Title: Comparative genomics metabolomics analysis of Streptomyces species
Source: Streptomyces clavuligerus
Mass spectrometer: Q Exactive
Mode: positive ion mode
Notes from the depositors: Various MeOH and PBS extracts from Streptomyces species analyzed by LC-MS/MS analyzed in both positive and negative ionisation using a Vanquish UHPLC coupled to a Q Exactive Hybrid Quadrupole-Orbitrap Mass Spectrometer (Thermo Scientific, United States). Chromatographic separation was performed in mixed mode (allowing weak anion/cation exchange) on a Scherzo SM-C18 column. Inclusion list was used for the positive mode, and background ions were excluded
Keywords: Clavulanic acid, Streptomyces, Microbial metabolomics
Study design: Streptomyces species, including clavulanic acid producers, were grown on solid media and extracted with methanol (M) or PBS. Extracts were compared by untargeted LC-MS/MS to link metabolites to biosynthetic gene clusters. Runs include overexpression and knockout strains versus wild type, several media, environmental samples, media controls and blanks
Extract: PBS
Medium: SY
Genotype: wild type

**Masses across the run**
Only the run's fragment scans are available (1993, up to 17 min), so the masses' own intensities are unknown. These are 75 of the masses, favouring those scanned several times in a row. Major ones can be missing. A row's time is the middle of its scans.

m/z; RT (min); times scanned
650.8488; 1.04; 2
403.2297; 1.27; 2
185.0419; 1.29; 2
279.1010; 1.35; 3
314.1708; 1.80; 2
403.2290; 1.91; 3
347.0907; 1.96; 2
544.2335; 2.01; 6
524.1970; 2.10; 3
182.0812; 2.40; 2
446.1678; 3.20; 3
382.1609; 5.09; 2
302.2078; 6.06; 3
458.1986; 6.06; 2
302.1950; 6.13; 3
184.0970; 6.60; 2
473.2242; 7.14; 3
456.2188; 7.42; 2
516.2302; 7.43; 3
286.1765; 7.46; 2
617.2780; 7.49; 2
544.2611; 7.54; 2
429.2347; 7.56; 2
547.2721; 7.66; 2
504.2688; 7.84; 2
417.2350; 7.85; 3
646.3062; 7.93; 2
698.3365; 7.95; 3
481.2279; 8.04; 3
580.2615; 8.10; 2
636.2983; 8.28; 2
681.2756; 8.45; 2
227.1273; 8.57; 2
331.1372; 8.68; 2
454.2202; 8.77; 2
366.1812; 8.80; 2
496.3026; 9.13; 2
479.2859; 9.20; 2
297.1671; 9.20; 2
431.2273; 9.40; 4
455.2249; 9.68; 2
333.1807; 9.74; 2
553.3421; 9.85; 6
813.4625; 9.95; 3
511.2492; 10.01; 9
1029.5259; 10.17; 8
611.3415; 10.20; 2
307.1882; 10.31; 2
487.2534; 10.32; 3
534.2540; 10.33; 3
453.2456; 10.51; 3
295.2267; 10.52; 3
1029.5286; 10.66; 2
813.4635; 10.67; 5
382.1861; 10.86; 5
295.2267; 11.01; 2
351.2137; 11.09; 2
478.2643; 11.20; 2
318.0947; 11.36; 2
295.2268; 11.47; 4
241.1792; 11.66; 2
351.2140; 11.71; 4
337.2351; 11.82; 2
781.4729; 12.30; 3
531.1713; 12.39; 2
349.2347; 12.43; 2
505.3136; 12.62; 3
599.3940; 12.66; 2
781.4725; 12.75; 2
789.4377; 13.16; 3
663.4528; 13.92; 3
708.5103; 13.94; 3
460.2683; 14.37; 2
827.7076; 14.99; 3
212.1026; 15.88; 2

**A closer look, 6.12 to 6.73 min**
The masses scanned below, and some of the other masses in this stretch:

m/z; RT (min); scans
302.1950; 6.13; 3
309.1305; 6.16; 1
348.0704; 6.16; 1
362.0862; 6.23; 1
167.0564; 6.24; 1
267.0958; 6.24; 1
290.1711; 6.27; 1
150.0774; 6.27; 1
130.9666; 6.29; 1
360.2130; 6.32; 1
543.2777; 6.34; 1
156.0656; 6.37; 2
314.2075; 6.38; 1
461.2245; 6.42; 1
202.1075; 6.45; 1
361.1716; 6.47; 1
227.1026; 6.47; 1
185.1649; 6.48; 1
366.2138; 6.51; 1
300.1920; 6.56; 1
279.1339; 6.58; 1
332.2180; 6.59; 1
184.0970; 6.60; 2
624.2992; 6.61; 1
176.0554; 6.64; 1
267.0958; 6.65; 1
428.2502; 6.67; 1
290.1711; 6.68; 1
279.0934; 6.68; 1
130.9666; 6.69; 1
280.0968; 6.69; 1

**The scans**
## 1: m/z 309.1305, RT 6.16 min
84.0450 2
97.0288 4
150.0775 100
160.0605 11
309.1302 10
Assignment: Likely formula C12H16N6O4 ([M+H]+, ion C12H17N6O4+). (p = 0.83). Class: Purine nucleosides.
Peak assignments:
  150.0775: C6H8N5+
  160.0605: C6H10NO4+
  309.1302: C12H17N6O4+ precursor

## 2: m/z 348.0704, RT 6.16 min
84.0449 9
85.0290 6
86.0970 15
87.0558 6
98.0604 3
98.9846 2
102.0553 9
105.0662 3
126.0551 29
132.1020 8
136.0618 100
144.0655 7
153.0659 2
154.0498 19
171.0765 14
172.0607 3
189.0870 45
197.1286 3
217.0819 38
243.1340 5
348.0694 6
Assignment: [M+H]+ of C10H14N5O7P; a weak lead is adenosine 5'-monophosphate, Nc1ncnc2c1ncn2C1OC(COP(=O)(O)O)C(O)C1O or something close to it. (p = 0.59). Class: Purine nucleotides.
Peak assignments:
  84.0449: C4H6NO+
  85.0290: C4H5O2+
  86.0970: C5H12N+
  87.0558: C3H7N2O+
  102.0553: C4H8NO2+
  126.0551: C6H8NO2+
  136.0618: C5H6N5+
  144.0655: C6H10NO3+
  171.0765: C7H11N2O3+
  189.0870: C7H13N2O4+
  348.0694: C10H15N5O7P+ precursor
Possible structures for C10H14N5O7P [M+H]+ (probability):
  30% adenosine 5'-monophosphate, Nc1ncnc2c1ncn2C1OC(COP(=O)(O)O)C(O)C1O
  6% 2'-Adenylic acid, Nc1ncnc2c1ncn2C1OC(CO)C(O)C1OP(=O)(O)O
  3% 3'-AMP, Nc1ncnc2c1ncn2C1OC(CO)C(OP(=O)(O)O)C1O
  3% 2'-Deoxyguanosine 5'-monophosphate, Nc1nc(O)c2ncn(C3CC(O)C(COP(=O)(O)O)O3)c2n1
  58% something else

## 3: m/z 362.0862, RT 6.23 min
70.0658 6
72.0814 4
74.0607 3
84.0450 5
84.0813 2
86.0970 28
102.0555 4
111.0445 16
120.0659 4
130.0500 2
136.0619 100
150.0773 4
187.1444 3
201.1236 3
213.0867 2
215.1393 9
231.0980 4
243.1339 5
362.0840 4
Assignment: Likely formula C11H16N5O7P ([M+H]+, ion C11H17N5O7P+). (p = 0.92).
Peak assignments:
  70.0658: C4H8N+
  84.0450: C4H6NO+
  86.0970: C5H12N+
  102.0555: C4H8NO2+
  111.0445: C6H7O2+
  120.0659: C4H10NO3+
  136.0619: C5H6N5+
  362.0840: C11H17N5O7P+ precursor
Possible structures for C11H16N5O7P [M+H]+ (probability):
  21% COP(=O)(O)OCC1OC(n2cnc3c(N)ncnc32)C(O)C1O
  4% 2'-O-methyladenosine 5'-monophosphate, COC1C(O)C(COP(=O)(O)O)OC1n1cnc2c(N)ncnc21
  75% something else

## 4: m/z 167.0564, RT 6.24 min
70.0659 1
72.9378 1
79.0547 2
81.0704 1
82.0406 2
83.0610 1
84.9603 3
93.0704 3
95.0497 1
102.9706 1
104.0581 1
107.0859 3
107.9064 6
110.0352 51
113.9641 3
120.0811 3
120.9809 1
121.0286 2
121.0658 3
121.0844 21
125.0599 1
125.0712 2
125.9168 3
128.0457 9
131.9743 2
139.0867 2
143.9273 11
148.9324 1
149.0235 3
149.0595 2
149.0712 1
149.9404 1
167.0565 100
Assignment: Likely formula C6H6N4O2 ([M+H]+, ion C6H7N4O2+). (p = 0.96).
Peak assignments:
  110.0352: C4H4N3O+
  128.0457: C4H6N3O2+
  167.0565: C6H7N4O2+ precursor
Possible structures for C6H6N4O2 [M+H]+ (probability):
  48% 1-Methylxanthine, Cn1c(=O)[nH]c2nc[nH]c2c1=O
  7% 3-imino-5-methylpyrrolo[3,4-c]pyrazole-4,6-diol, Cn1c(O)c2c(c1O)C(=N)N=N2
  45% something else

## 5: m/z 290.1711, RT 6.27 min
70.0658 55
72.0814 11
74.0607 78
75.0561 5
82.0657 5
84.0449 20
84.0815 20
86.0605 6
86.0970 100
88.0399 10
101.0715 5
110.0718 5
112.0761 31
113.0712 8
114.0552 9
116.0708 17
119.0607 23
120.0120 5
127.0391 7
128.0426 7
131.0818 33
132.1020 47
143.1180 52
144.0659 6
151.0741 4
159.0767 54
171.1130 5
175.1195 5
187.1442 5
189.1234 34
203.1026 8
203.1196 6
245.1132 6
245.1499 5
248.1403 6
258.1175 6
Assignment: Likely formula C12H23N3O5 ([M+H]+, ion C12H24N3O5+). (p = 0.95). Class: Carboxylic acids and derivatives.
Peak assignments:
  70.0658: C4H8N+
  72.0814: C4H10N+
  74.0607: C3H8NO+
  75.0561: C2H7N2O+
  82.0657: C5H8N+
  84.0449: C4H6NO+
  84.0815: C5H10N+
  86.0605: C4H8NO+
  86.0970: C5H12N+
  88.0399: C3H6NO2+
  101.0715: C4H9N2O+
  110.0718: C5H8N3+
  112.0761: C6H10NO+
  113.0712: C5H9N2O+
  114.0552: C5H8NO2+
  116.0708: C5H10NO2+
  119.0607: C7H7N2+
  127.0391: C6H7O3+
  131.0818: C5H11N2O2+
  132.1020: C6H14NO2+
  143.1180: C7H15N2O+
  144.0659: C6H10NO3+
  159.0767: C6H11N2O3+
  171.1130: C8H15N2O2+
  187.1442: C9H19N2O2+
  189.1234: C8H17N2O3+
  203.1026: C8H15N2O4+
  245.1132: C10H17N2O5+
  245.1499: C11H21N2O4+
Possible structures for C12H23N3O5 [M+H]+ (probability):
  28% Thr-Gly-Leu, CC(C)CC(NC(=O)CNC(=O)C(N)C(C)O)C(=O)O
  13% Thr-Gly-Ile, CCC(C)C(NC(=O)CNC(=O)C(N)C(C)O)C(=O)O
  59% something else

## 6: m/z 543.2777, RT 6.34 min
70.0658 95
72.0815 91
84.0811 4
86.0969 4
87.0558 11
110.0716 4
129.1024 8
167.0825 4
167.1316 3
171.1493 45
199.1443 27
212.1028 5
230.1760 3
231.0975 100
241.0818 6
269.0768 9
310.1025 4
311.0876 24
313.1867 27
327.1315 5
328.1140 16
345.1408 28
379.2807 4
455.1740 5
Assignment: By mass alone: 171.1493 C9H19N2O+, 129.1024 C6H13N2O+, 87.0558 C3H7N2O+.

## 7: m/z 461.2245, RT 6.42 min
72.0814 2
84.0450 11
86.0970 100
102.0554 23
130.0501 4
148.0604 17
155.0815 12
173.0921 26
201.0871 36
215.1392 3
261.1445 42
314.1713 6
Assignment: Likely formula C19H32N4O9 ([M+H]+, ion C19H33N4O9+). (p = 1.00).
Peak assignments:
  84.0450: C4H6NO+
  86.0970: C5H12N+
  102.0554: C4H8NO2+
  130.0501: C5H8NO3+
  148.0604: C5H10NO4+
  155.0815: C7H11N2O2+
  173.0921: C7H13N2O3+
  201.0871: C8H13N2O4+
  261.1445: C11H21N2O5+
  314.1713: C14H24N3O5+

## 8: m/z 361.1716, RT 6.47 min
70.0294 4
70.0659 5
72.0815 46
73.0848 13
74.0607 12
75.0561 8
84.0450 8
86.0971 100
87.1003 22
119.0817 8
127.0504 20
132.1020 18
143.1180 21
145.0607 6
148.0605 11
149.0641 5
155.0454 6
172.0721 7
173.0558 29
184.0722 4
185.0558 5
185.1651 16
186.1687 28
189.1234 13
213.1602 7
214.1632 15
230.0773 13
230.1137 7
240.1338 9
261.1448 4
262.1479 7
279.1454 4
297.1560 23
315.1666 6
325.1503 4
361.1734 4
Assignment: Likely formula C14H24N4O7 ([M+H]+, ion C14H25N4O7+). (p = 0.81).
Peak assignments:
  70.0659: C4H8N+
  72.0815: C4H10N+
  74.0607: C3H8NO+
  75.0561: C2H7N2O+
  84.0450: C4H6NO+
  86.0971: C5H12N+
  119.0817: C4H11N2O2+
  127.0504: C5H7N2O2+
  132.1020: C6H14NO2+
  143.1180: C7H15N2O+
  145.0607: C5H9N2O3+
  148.0605: C5H10NO4+
  155.0454: C6H7N2O3+
  172.0721: C6H10N3O3+
  173.0558: C6H9N2O4+
  185.0558: C7H9N2O4+
  185.1651: C10H21N2O+
  189.1234: C8H17N2O3+
  213.1602: C11H21N2O2+
  230.0773: C8H12N3O5+
  230.1137: C9H16N3O4+
  240.1338: C11H18N3O3+
  297.1560: C13H21N4O4+
  315.1666: C13H23N4O5+
  361.1734: C14H25N4O7+ precursor

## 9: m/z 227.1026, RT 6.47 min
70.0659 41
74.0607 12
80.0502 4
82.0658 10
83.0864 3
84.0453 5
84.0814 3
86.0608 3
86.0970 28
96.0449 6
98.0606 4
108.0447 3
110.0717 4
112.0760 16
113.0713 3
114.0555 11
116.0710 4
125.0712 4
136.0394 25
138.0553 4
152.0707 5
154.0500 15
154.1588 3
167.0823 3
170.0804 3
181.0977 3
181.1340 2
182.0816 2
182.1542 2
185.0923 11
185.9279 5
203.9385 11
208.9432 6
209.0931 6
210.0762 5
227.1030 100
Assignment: Likely formula C10H14N2O4 ([M+H]+, ion C10H15N2O4+). (p = 0.84).
Peak assignments:
  70.0659: C4H8N+
  74.0607: C3H8NO+
  80.0502: C5H6N+
  82.0658: C5H8N+
  83.0864: C6H11+
  84.0453: C4H6NO+
  84.0814: C5H10N+
  86.0608: C4H8NO+
  86.0970: C5H12N+
  96.0449: C5H6NO+
  98.0606: C5H8NO+
  108.0447: C6H6NO+
  112.0760: C6H10NO+
  113.0713: C5H9N2O+
  114.0555: C5H8NO2+
  116.0710: C5H10NO2+
  125.0712: C6H9N2O+
  136.0394: C7H6NO2+
  138.0553: C7H8NO2+
  152.0707: C8H10NO2+
  154.0500: C7H8NO3+
  167.0823: C8H11N2O2+
  181.0977: C9H13N2O2+
  182.0816: C9H12NO3+
  185.0923: C8H13N2O3+
  209.0931: C10H13N2O3+
  210.0762: C10H12NO4+
  227.1030: C10H15N2O4+ precursor

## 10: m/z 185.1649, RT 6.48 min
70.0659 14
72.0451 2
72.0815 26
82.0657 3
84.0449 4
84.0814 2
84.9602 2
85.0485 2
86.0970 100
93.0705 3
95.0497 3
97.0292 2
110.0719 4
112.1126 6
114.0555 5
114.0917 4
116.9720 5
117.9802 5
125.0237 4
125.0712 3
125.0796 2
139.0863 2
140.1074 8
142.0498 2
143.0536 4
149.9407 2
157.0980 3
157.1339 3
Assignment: Ion formula probably C10H21N2O+. (p = 0.83).
Peak assignments:
  70.0659: C4H8N+
  72.0815: C4H10N+
  84.0449: C4H6NO+
  86.0970: C5H12N+
  112.1126: C7H14N+
  114.0917: C6H12NO+
  140.1074: C8H14NO+

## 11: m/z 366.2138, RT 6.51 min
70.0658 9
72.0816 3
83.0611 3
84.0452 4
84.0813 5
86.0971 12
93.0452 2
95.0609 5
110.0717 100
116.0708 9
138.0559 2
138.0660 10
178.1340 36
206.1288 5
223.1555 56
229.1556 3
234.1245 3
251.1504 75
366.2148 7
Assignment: Likely formula C17H27N5O4 ([M+H]+, ion C17H28N5O4+). (p = 0.99).
Peak assignments:
  70.0658: C4H8N+
  84.0813: C5H10N+
  86.0971: C5H12N+
  95.0609: C5H7N2+
  110.0717: C5H8N3+
  116.0708: C5H10NO2+
  138.0660: C6H8N3O+
  178.1340: C10H16N3+
  206.1288: C11H16N3O+
  223.1555: C11H19N4O+
  251.1504: C12H19N4O2+
  366.2148: C17H28N5O4+ precursor
Possible structures for C17H27N5O4 [M+H]+ (probability):
  17% CCC(C)C(NC(=O)C(N)Cc1cnc[nH]1)C(=O)N1CCCC1C(=O)O
  16% CC(C)CC(NC(=O)C(N)Cc1cnc[nH]1)C(=O)N1CCCC1C(=O)O
  67% something else

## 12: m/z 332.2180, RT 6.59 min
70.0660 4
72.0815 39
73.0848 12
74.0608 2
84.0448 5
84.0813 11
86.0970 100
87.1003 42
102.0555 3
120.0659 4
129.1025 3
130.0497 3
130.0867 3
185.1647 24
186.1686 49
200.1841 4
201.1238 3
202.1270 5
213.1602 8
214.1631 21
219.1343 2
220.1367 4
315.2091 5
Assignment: Likely formula C15H29N3O5 ([M+H]+, ion C15H30N3O5+). (p = 0.99).
Peak assignments:
  72.0815: C4H10N+
  84.0448: C4H6NO+
  84.0813: C5H10N+
  86.0970: C5H12N+
  120.0659: C4H10NO3+
  185.1647: C10H21N2O+
  213.1602: C11H21N2O2+

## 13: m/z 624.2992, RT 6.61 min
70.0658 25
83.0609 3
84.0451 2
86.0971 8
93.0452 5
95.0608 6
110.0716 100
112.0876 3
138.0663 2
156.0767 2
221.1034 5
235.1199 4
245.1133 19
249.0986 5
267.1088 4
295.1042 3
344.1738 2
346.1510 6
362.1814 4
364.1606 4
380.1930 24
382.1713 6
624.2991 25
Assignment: Likely formula C27H41N7O10 ([M+H]+, ion C27H42N7O10+). (p = 0.82).
Peak assignments:
  70.0658: C4H8N+
  86.0971: C5H12N+
  93.0452: C5H5N2+
  95.0608: C5H7N2+
  110.0716: C5H8N3+
  245.1133: C10H17N2O5+
  249.0986: C11H13N4O3+
  362.1814: C16H28NO8+
  382.1713: C15H28NO10+
  624.2991: C27H42N7O10+ precursor
Possible structures for C27H41N7O10 [M+H]+ (probability):
  11% CCC(C)C(NC(=O)C(Cc1cnc[nH]1)NC(=O)CCC(N)C(=O)O)C(=O)N1CCCC1C(=O)NC(CCC(=O)O)C(=O)O (in silico)
  89% something else

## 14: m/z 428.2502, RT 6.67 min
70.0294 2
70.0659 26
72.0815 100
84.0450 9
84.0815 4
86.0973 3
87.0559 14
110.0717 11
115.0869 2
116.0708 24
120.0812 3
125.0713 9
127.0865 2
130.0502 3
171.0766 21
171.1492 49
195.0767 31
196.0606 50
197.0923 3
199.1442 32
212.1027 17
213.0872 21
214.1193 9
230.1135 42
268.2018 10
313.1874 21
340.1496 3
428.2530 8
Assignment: Likely formula C19H33N5O6 ([M+H]+, ion C19H34N5O6+). (p = 0.95).
Peak assignments:
  70.0659: C4H8N+
  72.0815: C4H10N+
  84.0450: C4H6NO+
  84.0815: C5H10N+
  87.0559: C3H7N2O+
  110.0717: C5H8N3+
  116.0708: C5H10NO2+
  125.0713: C6H9N2O+
  171.0766: C7H11N2O3+
  171.1492: C9H19N2O+
  195.0767: C9H11N2O3+
  196.0606: C9H10NO4+
  199.1442: C10H19N2O2+
  212.1027: C9H14N3O3+
  213.0872: C9H13N2O4+
  214.1193: C9H16N3O3+
  230.1135: C9H16N3O4+
  268.2018: C14H26N3O2+
  313.1874: C14H25N4O4+
  428.2530: C19H34N5O6+ precursor
Possible structures for C19H33N5O6 [M+H]+ (probability):
  20% CC(C)C(N)C(=O)NC(C(=O)NC(CC(N)=O)C(=O)N1CCCC1C(=O)O)C(C)C (in silico)
  80% something else

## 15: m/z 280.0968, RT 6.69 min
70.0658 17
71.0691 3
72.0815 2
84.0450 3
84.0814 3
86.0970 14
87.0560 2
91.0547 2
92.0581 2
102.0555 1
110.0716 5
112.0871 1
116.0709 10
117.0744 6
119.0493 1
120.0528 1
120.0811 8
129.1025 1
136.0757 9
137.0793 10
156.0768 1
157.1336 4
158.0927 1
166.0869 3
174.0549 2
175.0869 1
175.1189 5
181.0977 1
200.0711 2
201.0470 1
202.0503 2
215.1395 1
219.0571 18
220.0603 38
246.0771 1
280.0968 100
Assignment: By mass alone: 166.0869 C9H12NO2+, 157.1336 C8H17N2O+, 116.0709 C5H10NO2+, 110.0716 C5H8N3+, 91.0547 C7H7+, 86.0970 C5H12N+, 84.0814 C5H10N+, 84.0450 C4H6NO+.

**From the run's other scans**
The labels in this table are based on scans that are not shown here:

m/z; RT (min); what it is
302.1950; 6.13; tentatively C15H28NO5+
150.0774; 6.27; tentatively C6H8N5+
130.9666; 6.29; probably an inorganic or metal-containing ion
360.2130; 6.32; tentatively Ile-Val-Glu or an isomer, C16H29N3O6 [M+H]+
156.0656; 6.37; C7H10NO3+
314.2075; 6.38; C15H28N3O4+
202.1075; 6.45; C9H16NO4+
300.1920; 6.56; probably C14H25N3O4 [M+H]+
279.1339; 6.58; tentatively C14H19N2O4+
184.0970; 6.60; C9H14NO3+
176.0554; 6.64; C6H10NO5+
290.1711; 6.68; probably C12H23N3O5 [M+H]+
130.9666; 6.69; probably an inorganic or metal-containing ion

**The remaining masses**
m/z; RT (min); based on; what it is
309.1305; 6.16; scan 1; probably C12H16N6O4 [M+H]+
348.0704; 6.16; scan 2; tentatively adenosine 5'-monophosphate or an isomer, C10H14N5O7P [M+H]+
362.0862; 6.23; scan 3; probably C11H16N5O7P [M+H]+
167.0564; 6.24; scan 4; probably C6H6N4O2 [M+H]+
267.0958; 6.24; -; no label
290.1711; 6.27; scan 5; probably C12H23N3O5 [M+H]+
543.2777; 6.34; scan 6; no label
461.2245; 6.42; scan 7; probably C19H32N4O9 [M+H]+
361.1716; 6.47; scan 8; probably C14H24N4O7 [M+H]+
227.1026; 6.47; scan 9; probably C10H14N2O4 [M+H]+
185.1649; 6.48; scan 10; tentatively C10H21N2O+
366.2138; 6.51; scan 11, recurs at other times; probably C17H27N5O4 [M+H]+ (perhaps background, or a peak's tail)
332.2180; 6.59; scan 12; probably C15H29N3O5 [M+H]+
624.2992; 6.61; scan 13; probably C27H41N7O10 [M+H]+
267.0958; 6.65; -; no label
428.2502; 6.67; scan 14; probably C19H33N5O6 [M+H]+
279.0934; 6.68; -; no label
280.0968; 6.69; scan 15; no label